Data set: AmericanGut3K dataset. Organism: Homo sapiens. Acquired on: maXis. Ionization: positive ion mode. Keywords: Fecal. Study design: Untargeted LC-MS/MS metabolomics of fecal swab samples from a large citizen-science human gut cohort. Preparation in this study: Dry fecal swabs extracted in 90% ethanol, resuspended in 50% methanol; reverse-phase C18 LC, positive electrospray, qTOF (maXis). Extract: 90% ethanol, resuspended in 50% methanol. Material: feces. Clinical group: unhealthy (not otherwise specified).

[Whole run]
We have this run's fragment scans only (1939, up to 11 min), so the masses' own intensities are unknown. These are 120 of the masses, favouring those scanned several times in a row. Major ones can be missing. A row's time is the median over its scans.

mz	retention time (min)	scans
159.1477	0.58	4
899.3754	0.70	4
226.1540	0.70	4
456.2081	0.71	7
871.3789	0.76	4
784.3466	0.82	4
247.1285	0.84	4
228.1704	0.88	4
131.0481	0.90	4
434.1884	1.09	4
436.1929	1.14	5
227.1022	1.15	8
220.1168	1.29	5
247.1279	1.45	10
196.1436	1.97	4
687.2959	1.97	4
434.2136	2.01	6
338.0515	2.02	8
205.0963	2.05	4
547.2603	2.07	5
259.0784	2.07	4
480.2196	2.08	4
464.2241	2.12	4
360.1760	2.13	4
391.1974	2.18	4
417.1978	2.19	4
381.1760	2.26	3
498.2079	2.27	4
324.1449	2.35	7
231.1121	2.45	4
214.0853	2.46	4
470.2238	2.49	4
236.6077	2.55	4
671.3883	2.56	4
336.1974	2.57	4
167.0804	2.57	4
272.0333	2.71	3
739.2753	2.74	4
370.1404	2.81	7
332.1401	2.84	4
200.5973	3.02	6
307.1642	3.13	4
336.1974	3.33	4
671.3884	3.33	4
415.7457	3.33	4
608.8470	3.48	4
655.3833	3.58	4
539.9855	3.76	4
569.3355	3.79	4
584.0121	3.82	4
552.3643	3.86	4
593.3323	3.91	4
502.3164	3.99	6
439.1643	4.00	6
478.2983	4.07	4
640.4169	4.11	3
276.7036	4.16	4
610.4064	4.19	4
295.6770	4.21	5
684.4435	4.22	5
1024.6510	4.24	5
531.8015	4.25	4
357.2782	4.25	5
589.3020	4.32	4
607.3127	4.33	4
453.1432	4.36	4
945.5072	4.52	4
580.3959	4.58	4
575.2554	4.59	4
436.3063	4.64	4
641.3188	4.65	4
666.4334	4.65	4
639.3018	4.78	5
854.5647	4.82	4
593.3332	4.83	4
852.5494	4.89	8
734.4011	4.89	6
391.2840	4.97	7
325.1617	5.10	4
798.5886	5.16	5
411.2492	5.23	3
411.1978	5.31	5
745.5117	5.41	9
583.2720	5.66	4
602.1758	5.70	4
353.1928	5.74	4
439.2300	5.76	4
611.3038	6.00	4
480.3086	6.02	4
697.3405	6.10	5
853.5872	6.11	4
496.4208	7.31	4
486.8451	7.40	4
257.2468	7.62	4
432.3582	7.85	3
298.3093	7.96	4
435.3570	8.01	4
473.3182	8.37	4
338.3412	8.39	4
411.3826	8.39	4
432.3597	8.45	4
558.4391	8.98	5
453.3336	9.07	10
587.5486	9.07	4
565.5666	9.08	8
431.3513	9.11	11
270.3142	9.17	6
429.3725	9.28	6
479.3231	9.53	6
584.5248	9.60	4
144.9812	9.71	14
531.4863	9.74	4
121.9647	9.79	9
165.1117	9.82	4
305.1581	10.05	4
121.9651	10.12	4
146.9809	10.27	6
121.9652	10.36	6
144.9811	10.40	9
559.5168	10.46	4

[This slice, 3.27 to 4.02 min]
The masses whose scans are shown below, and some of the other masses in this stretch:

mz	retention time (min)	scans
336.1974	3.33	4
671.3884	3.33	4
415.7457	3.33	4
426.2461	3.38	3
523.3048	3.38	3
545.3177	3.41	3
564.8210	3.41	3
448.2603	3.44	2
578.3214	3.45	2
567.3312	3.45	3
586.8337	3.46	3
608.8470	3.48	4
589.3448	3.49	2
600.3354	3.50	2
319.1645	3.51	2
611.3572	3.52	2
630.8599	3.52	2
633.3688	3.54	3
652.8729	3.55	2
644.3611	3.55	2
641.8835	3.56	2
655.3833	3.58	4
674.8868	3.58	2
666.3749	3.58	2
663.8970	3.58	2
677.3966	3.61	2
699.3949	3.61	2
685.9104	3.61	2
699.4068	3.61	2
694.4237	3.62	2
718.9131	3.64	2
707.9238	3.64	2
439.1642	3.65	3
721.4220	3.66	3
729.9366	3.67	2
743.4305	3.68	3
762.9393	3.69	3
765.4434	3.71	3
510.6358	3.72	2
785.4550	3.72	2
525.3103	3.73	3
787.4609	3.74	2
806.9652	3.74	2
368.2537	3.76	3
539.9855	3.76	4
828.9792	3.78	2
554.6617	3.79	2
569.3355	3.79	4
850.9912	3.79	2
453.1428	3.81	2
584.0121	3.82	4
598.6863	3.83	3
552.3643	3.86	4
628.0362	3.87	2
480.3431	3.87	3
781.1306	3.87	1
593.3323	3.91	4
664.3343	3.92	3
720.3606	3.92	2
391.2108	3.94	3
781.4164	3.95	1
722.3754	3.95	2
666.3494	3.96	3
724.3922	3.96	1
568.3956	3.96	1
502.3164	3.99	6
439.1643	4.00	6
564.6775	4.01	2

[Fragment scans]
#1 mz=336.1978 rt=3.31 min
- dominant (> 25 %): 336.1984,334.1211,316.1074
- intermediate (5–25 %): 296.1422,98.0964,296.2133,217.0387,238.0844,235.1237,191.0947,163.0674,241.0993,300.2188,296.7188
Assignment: Precursor loses HCl to 300.2188. Small ions: 98.0964 C6H12N+. No confident formula. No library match.

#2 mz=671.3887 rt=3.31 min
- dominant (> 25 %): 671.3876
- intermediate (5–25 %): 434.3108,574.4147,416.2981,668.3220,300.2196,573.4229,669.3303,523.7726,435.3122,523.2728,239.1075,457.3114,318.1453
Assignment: No confident formula. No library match.

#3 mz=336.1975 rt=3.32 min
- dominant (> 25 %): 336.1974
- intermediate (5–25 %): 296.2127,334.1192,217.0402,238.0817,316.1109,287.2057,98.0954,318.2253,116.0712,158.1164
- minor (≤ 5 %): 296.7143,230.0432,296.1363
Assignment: Small ions: 116.0712 C5H10NO2+, 98.0954 C6H12N+. No confident formula. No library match.

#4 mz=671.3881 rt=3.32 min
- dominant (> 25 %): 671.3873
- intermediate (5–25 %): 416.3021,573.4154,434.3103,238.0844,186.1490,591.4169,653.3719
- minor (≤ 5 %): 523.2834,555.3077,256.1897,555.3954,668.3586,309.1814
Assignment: Precursor loses H2O to 653.3719, HPO3 to 591.4169. No confident formula. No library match.

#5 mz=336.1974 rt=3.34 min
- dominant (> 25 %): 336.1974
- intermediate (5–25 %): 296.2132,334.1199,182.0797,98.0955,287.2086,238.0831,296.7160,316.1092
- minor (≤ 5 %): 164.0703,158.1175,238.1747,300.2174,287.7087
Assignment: Small ions: 98.0955 C6H12N+. No confident formula. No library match.

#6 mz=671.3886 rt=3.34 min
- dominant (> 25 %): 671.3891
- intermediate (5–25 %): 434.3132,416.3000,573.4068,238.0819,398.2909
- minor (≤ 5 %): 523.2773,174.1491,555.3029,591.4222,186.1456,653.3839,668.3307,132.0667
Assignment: Precursor loses H3PO4 to 573.4068. Small ions: 174.1491 C9H20NO2+. No confident formula. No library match.

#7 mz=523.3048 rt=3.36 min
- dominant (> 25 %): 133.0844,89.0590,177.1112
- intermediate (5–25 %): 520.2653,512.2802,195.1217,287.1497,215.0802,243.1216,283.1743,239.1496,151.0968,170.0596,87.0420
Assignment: Small ions: 89.0590 C4H9O2+. Commonly read as 89.0590 (polyethylene glycol unit), though other structures fit. No confident formula. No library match.

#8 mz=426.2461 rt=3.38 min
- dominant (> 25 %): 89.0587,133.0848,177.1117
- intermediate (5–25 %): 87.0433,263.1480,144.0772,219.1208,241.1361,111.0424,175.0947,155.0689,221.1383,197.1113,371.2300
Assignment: Small ions: 89.0587 C4H9O2+, 87.0433 C4H7O2+. Commonly read as 89.0587 (polyethylene glycol unit), though other structures fit. No confident formula. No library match.

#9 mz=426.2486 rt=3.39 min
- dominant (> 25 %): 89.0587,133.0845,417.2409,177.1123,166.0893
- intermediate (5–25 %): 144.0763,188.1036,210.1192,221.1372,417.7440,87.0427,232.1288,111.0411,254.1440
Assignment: Small ions: 89.0587 C4H9O2+, 87.0427 C4H7O2+. Commonly read as 89.0587 (polyethylene glycol unit), though other structures fit. No confident formula. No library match.

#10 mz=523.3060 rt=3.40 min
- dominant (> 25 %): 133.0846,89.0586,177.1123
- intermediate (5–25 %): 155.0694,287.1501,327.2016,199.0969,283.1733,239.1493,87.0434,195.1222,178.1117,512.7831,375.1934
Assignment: Small ions: 89.0586 C4H9O2+, 87.0434 C4H7O2+. Commonly read as 89.0586 (polyethylene glycol unit), though other structures fit. No confident formula. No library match.

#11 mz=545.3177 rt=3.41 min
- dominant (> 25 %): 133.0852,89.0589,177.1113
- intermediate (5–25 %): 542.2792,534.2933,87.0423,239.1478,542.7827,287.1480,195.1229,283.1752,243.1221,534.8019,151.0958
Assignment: Likely formula C24H48O13 ([M+H]+, ion C24H49O13+). This scan alone may not settle the call.
Peak formulas, by exact mass: m/z 87.0423 C4H7O2+ | m/z 89.0589 C4H9O2+ | m/z 133.0852 C6H13O3+ | m/z 151.0958 C6H15O4+ | m/z 177.1113 C8H17O4+ | m/z 195.1229 C8H19O5+ | m/z 239.1478 C10H23O6+ | m/z 243.1221 C12H19O5+ | m/z 283.1752 C12H27O7+ | m/z 287.1480 C14H23O6+
Structure candidates for C24H48O13 [M+H]+, most likely first: CC(=O)OCCOCCOCCOCCOCCOCCOCCOCCOCCOCCOCCO (in silico) (0.14) | not listed (0.86)

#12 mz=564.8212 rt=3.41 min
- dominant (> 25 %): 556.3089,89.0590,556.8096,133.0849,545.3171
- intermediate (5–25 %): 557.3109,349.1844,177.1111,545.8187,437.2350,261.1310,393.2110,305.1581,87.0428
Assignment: Small ions: 89.0590 C4H9O2+, 87.0428 C4H7O2+. Commonly read as 89.0590 (polyethylene glycol unit), though other structures fit. No confident formula. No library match.

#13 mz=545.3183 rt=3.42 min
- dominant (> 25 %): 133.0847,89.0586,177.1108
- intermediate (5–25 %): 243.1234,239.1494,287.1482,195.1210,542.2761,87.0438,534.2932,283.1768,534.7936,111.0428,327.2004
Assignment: Likely formula C24H48O13 ([M+H]+, ion C24H49O13+). This scan alone may not settle the call.
Peak formulas, by exact mass: m/z 87.0438 C4H7O2+ | m/z 89.0586 C4H9O2+ | m/z 111.0428 C6H7O2+ | m/z 133.0847 C6H13O3+ | m/z 177.1108 C8H17O4+ | m/z 195.1210 C8H19O5+ | m/z 239.1494 C10H23O6+ | m/z 243.1234 C12H19O5+ | m/z 287.1482 C14H23O6+ | m/z 327.2004 C14H31O8+
Structure candidates for C24H48O13 [M+H]+, most likely first: CC(=O)OCCOCCOCCOCCOCCOCCOCCOCCOCCOCCOCCO (in silico) (0.14) | not listed (0.86)

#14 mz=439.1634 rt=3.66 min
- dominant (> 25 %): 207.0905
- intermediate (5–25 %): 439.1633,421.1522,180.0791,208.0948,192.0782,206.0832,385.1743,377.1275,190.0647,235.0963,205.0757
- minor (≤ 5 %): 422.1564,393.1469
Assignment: Ion formula C22H24ClN6O2+; adduct and structure open.
Peak formulas, by exact mass: m/z 190.0647 C14H8N+ | m/z 377.1275 C20H18ClN6+ loss of C2H6O2 | m/z 385.1743 C22H21N6O+ | m/z 421.1522 C22H22ClN6O+ loss of H2O | m/z 439.1633 C22H24ClN6O2+ precursor

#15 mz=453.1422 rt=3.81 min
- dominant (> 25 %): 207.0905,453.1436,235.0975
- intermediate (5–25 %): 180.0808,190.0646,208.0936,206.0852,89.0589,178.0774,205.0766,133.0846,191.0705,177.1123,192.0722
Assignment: Likely formula C22H21ClN6O3 ([M+H]+, ion C22H22ClN6O3+).
Peak formulas, by exact mass: m/z 180.0808 C13H10N+ | m/z 190.0646 C14H8N+ | m/z 453.1436 C22H22ClN6O3+ precursor
Structure candidates for C22H21ClN6O3 [M+H]+, most likely first: CC(O)CCc1nc(Cl)c(C(=O)O)n1Cc1ccc(-c2ccccc2-c2nn[nH]n2)cc1 (in silico) (0.09) | CCCC(O)c1nc(Cl)c(C(=O)O)n1Cc1ccc(-c2ccccc2-c2nn[nH]n2)cc1 (in silico) (0.03) | not listed (0.88)

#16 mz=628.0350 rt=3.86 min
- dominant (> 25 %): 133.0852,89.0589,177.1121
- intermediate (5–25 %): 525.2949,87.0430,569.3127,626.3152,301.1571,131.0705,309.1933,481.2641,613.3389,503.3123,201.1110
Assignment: Small ions: 89.0589 C4H9O2+, 87.0430 C4H7O2+. Commonly read as 89.0589 (polyethylene glycol unit), though other structures fit. No confident formula. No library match.

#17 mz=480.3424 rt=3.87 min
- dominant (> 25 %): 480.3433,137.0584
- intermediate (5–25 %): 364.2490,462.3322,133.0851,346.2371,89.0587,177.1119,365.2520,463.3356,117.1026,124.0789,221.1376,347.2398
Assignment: Likely formula C26H45N3O5 ([M+H]+, ion C26H46N3O5+).
Peak formulas, by exact mass: m/z 117.1026 C5H13N2O+ | m/z 137.0584 C8H9O2+ | m/z 346.2371 C21H32NO3+ | m/z 462.3322 C26H44N3O4+ loss of H2O | m/z 480.3433 C26H46N3O5+ precursor
Structure candidates for C26H45N3O5 [M+H]+, most likely first: COc1ccc(CC(CC(N)C(O)CC(C(=O)NCC(C)(C)C(N)=O)C(C)C)C(C)C)cc1O (0.27) | not listed (0.73)

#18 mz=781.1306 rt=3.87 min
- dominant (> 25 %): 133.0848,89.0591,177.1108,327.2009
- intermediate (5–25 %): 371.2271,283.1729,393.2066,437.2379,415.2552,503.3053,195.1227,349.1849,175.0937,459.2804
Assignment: Small ions: 89.0591 C4H9O2+. Commonly read as 89.0591 (polyethylene glycol unit), though other structures fit. No confident formula. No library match.

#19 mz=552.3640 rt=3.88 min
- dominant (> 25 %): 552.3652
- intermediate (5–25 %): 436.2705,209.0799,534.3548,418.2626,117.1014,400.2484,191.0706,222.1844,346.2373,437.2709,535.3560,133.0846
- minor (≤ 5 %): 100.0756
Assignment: Tentatively COc1ccc(CC(CC(N)C(O)CC(C(=O)NCC(C)(C)C(N)=O)C(C)C)C(C)C)cc1OCCC(=O)O (C29H49N3O7, [M+H]+).
Peak formulas, by exact mass: m/z 100.0756 C5H10NO+ | m/z 117.1014 C5H13N2O+ | m/z 191.0706 C11H11O3+ | m/z 209.0799 C11H13O4+ | m/z 222.1844 C14H24NO+ | m/z 346.2373 C21H32NO3+ | m/z 534.3548 C29H48N3O6+ loss of H2O | m/z 552.3652 C29H50N3O7+ precursor
Structure candidates for C29H49N3O7 [M+H]+, most likely first: COc1ccc(CC(CC(N)C(O)CC(C(=O)NCC(C)(C)C(N)=O)C(C)C)C(C)C)cc1OCCC(=O)O (0.59) | not listed (0.41)

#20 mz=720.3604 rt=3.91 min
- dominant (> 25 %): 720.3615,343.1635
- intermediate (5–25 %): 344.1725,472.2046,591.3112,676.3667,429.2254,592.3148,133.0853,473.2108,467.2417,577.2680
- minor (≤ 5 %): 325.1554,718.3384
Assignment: Precursor loses CO2 to 676.3667. No confident formula. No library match.

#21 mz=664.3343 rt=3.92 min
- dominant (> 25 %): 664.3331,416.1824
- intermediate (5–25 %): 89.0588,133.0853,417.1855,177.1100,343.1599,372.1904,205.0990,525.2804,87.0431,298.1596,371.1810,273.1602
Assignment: Small ions: 89.0588 C4H9O2+, 87.0431 C4H7O2+. Commonly read as 89.0588 (polyethylene glycol unit), though other structures fit. No confident formula. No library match.

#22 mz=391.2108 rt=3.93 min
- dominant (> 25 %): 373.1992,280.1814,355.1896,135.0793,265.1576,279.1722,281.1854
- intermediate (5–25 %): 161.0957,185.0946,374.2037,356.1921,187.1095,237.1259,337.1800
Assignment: Likely formula C22H30O6 ([M+H]+, ion C22H31O6+).
Peak formulas, by exact mass: m/z 135.0793 C9H11O+ | m/z 161.0957 C11H13O+ | m/z 185.0946 C13H13O+ | m/z 187.1095 C13H15O+ | m/z 265.1576 C19H21O+ | m/z 279.1722 C20H23O+ | m/z 337.1800 C22H25O3+ loss of 3 H2O | m/z 355.1896 C22H27O4+ loss of 2 H2O | m/z 373.1992 C22H29O5+ loss of H2O
Structure candidates for C22H30O6 [M+H]+, most likely first: CC1CC2C(C(O)CC3(C)C2CCC3(O)C(=O)C(O)O)C2(C)C=CC(=O)C=C12 (0.20) | CC1(O)CC2C(C(O)CC3(C)C2CCC3(O)C(=O)CO)C2(C)C=CC(=O)C=C12 (0.09) | CC1CC2C(C(O)CC3(C)C2CC(O)C3(O)C(=O)CO)C2(C)C=CC(=O)C=C12 (0.06) | not listed (0.65)

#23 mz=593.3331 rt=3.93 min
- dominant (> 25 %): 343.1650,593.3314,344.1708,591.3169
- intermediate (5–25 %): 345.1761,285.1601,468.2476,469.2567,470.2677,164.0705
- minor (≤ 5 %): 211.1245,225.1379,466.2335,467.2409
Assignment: Likely formula C33H44N4O6 ([M+H]+, ion C33H45N4O6+).
Peak formulas, by exact mass: m/z 164.0705 C9H10NO2+ | m/z 225.1379 C15H17N2+ | m/z 469.2567 C28H37O6+ | m/z 470.2677 C31H36NO3+ | m/z 593.3314 C33H45N4O6+ precursor
Structure candidates for C33H44N4O6 [M+H]+, most likely first: CCC1=C(C)C(=O)NC1CC1=NC(=Cc2[nH]c(CC3NC(=O)C(CC)C3C)c(C)c2CCC(=O)O)C(CCC(=O)O)=C1C (in silico) (0.12) | CCC=C(C)C(Cc1[nH]c(C=C2N=C(CC3NC(=O)C(C)=C3CC)C(C)=C2CCC(=O)O)c(CCC(=O)O)c1C)NC=O (0.04) | not listed (0.84)

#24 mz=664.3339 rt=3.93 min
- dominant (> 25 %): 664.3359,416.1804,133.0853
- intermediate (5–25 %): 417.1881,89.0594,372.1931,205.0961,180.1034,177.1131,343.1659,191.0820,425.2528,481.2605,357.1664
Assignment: Small ions: 89.0594 C4H9O2+. Commonly read as 89.0594 (polyethylene glycol unit), though other structures fit. No confident formula. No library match.

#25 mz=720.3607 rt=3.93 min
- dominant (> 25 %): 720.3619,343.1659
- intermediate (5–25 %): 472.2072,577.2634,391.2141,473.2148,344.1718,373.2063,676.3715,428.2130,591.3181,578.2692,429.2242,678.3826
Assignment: Precursor loses CO2 to 676.3715, C5H7NO3 to 591.3181. No confident formula. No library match.

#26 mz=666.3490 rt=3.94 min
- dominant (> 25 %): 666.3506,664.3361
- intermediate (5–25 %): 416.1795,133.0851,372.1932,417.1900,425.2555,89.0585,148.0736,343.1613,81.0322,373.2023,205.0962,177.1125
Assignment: Small ions: 89.0585 C4H9O2+. Commonly read as 89.0585 (polyethylene glycol unit), though other structures fit. No confident formula. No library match.

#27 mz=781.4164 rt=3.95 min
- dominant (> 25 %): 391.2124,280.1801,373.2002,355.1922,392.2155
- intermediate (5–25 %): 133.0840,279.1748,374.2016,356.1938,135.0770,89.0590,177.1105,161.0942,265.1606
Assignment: Elutes with scan 22, and the two masses fit one molecule, C22H30O6, as [M+H]+ there and [2M+H]+ here. So this ion is probably C44H61O12+.
Peak formulas, by exact mass: m/z 161.0942 C11H13O+ | m/z 265.1606 C12H25O6+ | m/z 279.1748 C20H23O+ | m/z 355.1922 C15H31O9+ | m/z 373.2002 C22H29O5+ | m/z 391.2124 C22H31O6+

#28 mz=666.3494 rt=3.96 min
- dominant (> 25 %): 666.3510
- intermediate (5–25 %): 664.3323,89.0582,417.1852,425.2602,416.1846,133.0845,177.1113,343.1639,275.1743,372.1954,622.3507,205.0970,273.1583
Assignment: Small ions: 89.0582 C4H9O2+. Commonly read as 89.0582 (polyethylene glycol unit), though other structures fit. No confident formula. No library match.

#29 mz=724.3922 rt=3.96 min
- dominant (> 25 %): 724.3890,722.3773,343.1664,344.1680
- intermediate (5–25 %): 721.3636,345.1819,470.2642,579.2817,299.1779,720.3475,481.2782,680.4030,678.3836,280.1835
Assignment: Precursor loses CO2 to 680.4030, CH2O2 to 678.3836. No confident formula. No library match.

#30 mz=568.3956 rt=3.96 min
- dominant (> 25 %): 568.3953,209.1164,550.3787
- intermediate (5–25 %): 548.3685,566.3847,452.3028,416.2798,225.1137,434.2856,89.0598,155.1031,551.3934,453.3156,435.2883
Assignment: Likely formula C30H53N3O7 ([M+H]+, ion C30H54N3O7+).
Peak formulas, by exact mass: m/z 209.1164 C12H17O3+ | m/z 435.2883 C29H39O3+ | m/z 453.3156 C26H45O6+ | m/z 550.3787 C30H52N3O6+ loss of H2O | m/z 568.3953 C30H54N3O7+ precursor
Structure candidates for C30H53N3O7 [M+H]+, most likely first: COCCCOc1cc(C(O)C(CC(N)C(O)CC(C(=O)NCC(C)(C)C(N)=O)C(C)C)C(C)C)ccc1OC (0.20) | COCCCOc1cc(CC(C(C)C)C(O)C(N)C(O)CC(C(=O)NCC(C)(C)C(N)=O)C(C)C)ccc1OC (in silico) (0.11) | not listed (0.69)

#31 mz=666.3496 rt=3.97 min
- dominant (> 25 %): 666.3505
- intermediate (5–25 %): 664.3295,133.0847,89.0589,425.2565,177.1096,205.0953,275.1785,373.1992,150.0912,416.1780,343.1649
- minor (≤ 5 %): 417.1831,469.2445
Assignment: Small ions: 89.0589 C4H9O2+. Commonly read as 89.0589 (polyethylene glycol unit), though other structures fit. No confident formula. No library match.

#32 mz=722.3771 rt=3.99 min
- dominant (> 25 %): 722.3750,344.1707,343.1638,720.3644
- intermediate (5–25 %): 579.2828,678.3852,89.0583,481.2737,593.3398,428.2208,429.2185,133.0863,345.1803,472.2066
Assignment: Precursor loses CO2 to 678.3852. Small ions: 89.0583 C4H9O2+. Commonly read as 89.0583 (polyethylene glycol unit), though other structures fit. No confident formula. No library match.

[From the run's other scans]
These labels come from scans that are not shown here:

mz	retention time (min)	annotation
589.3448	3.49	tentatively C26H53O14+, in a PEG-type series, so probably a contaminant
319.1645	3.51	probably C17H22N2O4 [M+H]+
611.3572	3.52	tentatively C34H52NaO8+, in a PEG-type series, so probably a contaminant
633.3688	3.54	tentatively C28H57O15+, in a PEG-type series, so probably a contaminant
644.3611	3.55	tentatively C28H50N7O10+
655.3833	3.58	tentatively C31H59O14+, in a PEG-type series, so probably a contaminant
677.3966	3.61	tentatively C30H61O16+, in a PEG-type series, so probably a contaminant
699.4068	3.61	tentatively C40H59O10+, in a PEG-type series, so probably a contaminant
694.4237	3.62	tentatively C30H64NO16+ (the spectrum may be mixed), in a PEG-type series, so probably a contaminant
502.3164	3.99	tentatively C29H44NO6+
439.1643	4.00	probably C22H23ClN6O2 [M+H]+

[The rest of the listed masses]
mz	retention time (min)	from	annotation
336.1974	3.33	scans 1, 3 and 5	no label
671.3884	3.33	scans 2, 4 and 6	no label
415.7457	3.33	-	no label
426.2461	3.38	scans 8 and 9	no label
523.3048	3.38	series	likely a PEG-type polymer or detergent, in a series 44.026 Da apart in neutral mass
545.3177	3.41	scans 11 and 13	probably C24H48O13 [M+H]+, in a PEG-type series, so probably a contaminant
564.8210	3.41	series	likely a PEG-type polymer or detergent, in a series 44.026 Da apart in neutral mass
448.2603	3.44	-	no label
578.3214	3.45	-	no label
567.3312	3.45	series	likely a PEG-type polymer or detergent, in a series 44.026 Da apart in neutral mass
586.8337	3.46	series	likely a PEG-type polymer or detergent, in a series 44.026 Da apart in neutral mass
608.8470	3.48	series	likely a PEG-type polymer or detergent, in a series 44.026 Da apart in neutral mass
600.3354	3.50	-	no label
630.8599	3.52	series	likely a PEG-type polymer or detergent, in a series 44.026 Da apart in neutral mass
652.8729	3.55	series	likely a PEG-type polymer or detergent, in a series 44.026 Da apart in neutral mass
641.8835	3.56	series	likely a PEG-type polymer or detergent, in a series 44.026 Da apart in neutral mass
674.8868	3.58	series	likely a PEG-type polymer or detergent, in a series 44.026 Da apart in neutral mass
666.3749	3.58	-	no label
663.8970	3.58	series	likely a PEG-type polymer or detergent, in a series 44.026 Da apart in neutral mass
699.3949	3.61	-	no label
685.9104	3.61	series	likely a PEG-type polymer or detergent, in a series 44.026 Da apart in neutral mass
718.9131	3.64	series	likely a PEG-type polymer or detergent, in a series 44.026 Da apart in neutral mass
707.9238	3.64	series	likely a PEG-type polymer or detergent, in a series 44.026 Da apart in neutral mass
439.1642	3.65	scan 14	C22H24ClN6O2+
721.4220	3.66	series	likely a PEG-type polymer or detergent, in a series 44.026 Da apart in neutral mass
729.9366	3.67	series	likely a PEG-type polymer or detergent, in a series 44.026 Da apart in neutral mass
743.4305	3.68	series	likely a PEG-type polymer or detergent, in a series 44.026 Da apart in neutral mass
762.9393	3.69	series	likely a PEG-type polymer or detergent, in a series 44.026 Da apart in neutral mass
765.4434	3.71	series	likely a PEG-type polymer or detergent, in a series 44.026 Da apart in neutral mass
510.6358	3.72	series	likely a PEG-type polymer or detergent, in a series 44.026 Da apart in neutral mass
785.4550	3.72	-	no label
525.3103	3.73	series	likely a PEG-type polymer or detergent, in a series 44.026 Da apart in neutral mass
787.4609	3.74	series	likely a PEG-type polymer or detergent, in a series 44.026 Da apart in neutral mass
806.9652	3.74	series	likely a PEG-type polymer or detergent, in a series 44.026 Da apart in neutral mass
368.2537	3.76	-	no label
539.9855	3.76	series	likely a PEG-type polymer or detergent, in a series 44.026 Da apart in neutral mass
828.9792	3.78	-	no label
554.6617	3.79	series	likely a PEG-type polymer or detergent, in a series 44.026 Da apart in neutral mass
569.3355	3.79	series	likely a PEG-type polymer or detergent, in a series 44.026 Da apart in neutral mass
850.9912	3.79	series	likely a PEG-type polymer or detergent, in a series 44.026 Da apart in neutral mass
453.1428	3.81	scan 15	probably C22H21ClN6O3 [M+H]+
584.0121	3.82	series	likely a PEG-type polymer or detergent, in a series 44.026 Da apart in neutral mass
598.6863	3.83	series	likely a PEG-type polymer or detergent, in a series 44.026 Da apart in neutral mass
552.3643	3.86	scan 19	tentatively COc1ccc(CC(CC(N)C(O)CC(C(=O)NCC(C)(C)C(N)=O)C(C)C)C(C)C)cc1OCCC(=O)O, C29H49N3O7 [M+H]+
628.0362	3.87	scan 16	no label
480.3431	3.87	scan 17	probably C26H45N3O5 [M+H]+
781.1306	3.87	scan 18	no label
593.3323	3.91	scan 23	probably C33H44N4O6 [M+H]+
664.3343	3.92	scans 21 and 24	no label
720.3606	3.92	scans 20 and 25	no label
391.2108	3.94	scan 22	probably C22H30O6 [M+H]+
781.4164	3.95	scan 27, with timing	probably [2M+H]+ of the molecule that gives 391.2108 (C22H30O6)
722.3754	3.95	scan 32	no label
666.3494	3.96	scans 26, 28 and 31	no label
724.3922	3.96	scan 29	no label
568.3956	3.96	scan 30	probably C30H53N3O7 [M+H]+
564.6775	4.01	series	likely a PEG-type polymer or detergent, in a series 44.026 Da apart in neutral mass

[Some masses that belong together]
- At 3.94 min, 2 masses probably come from one molecule, C22H30O6: 391.2108 [M+H]+ and 781.4164 [2M+H]+.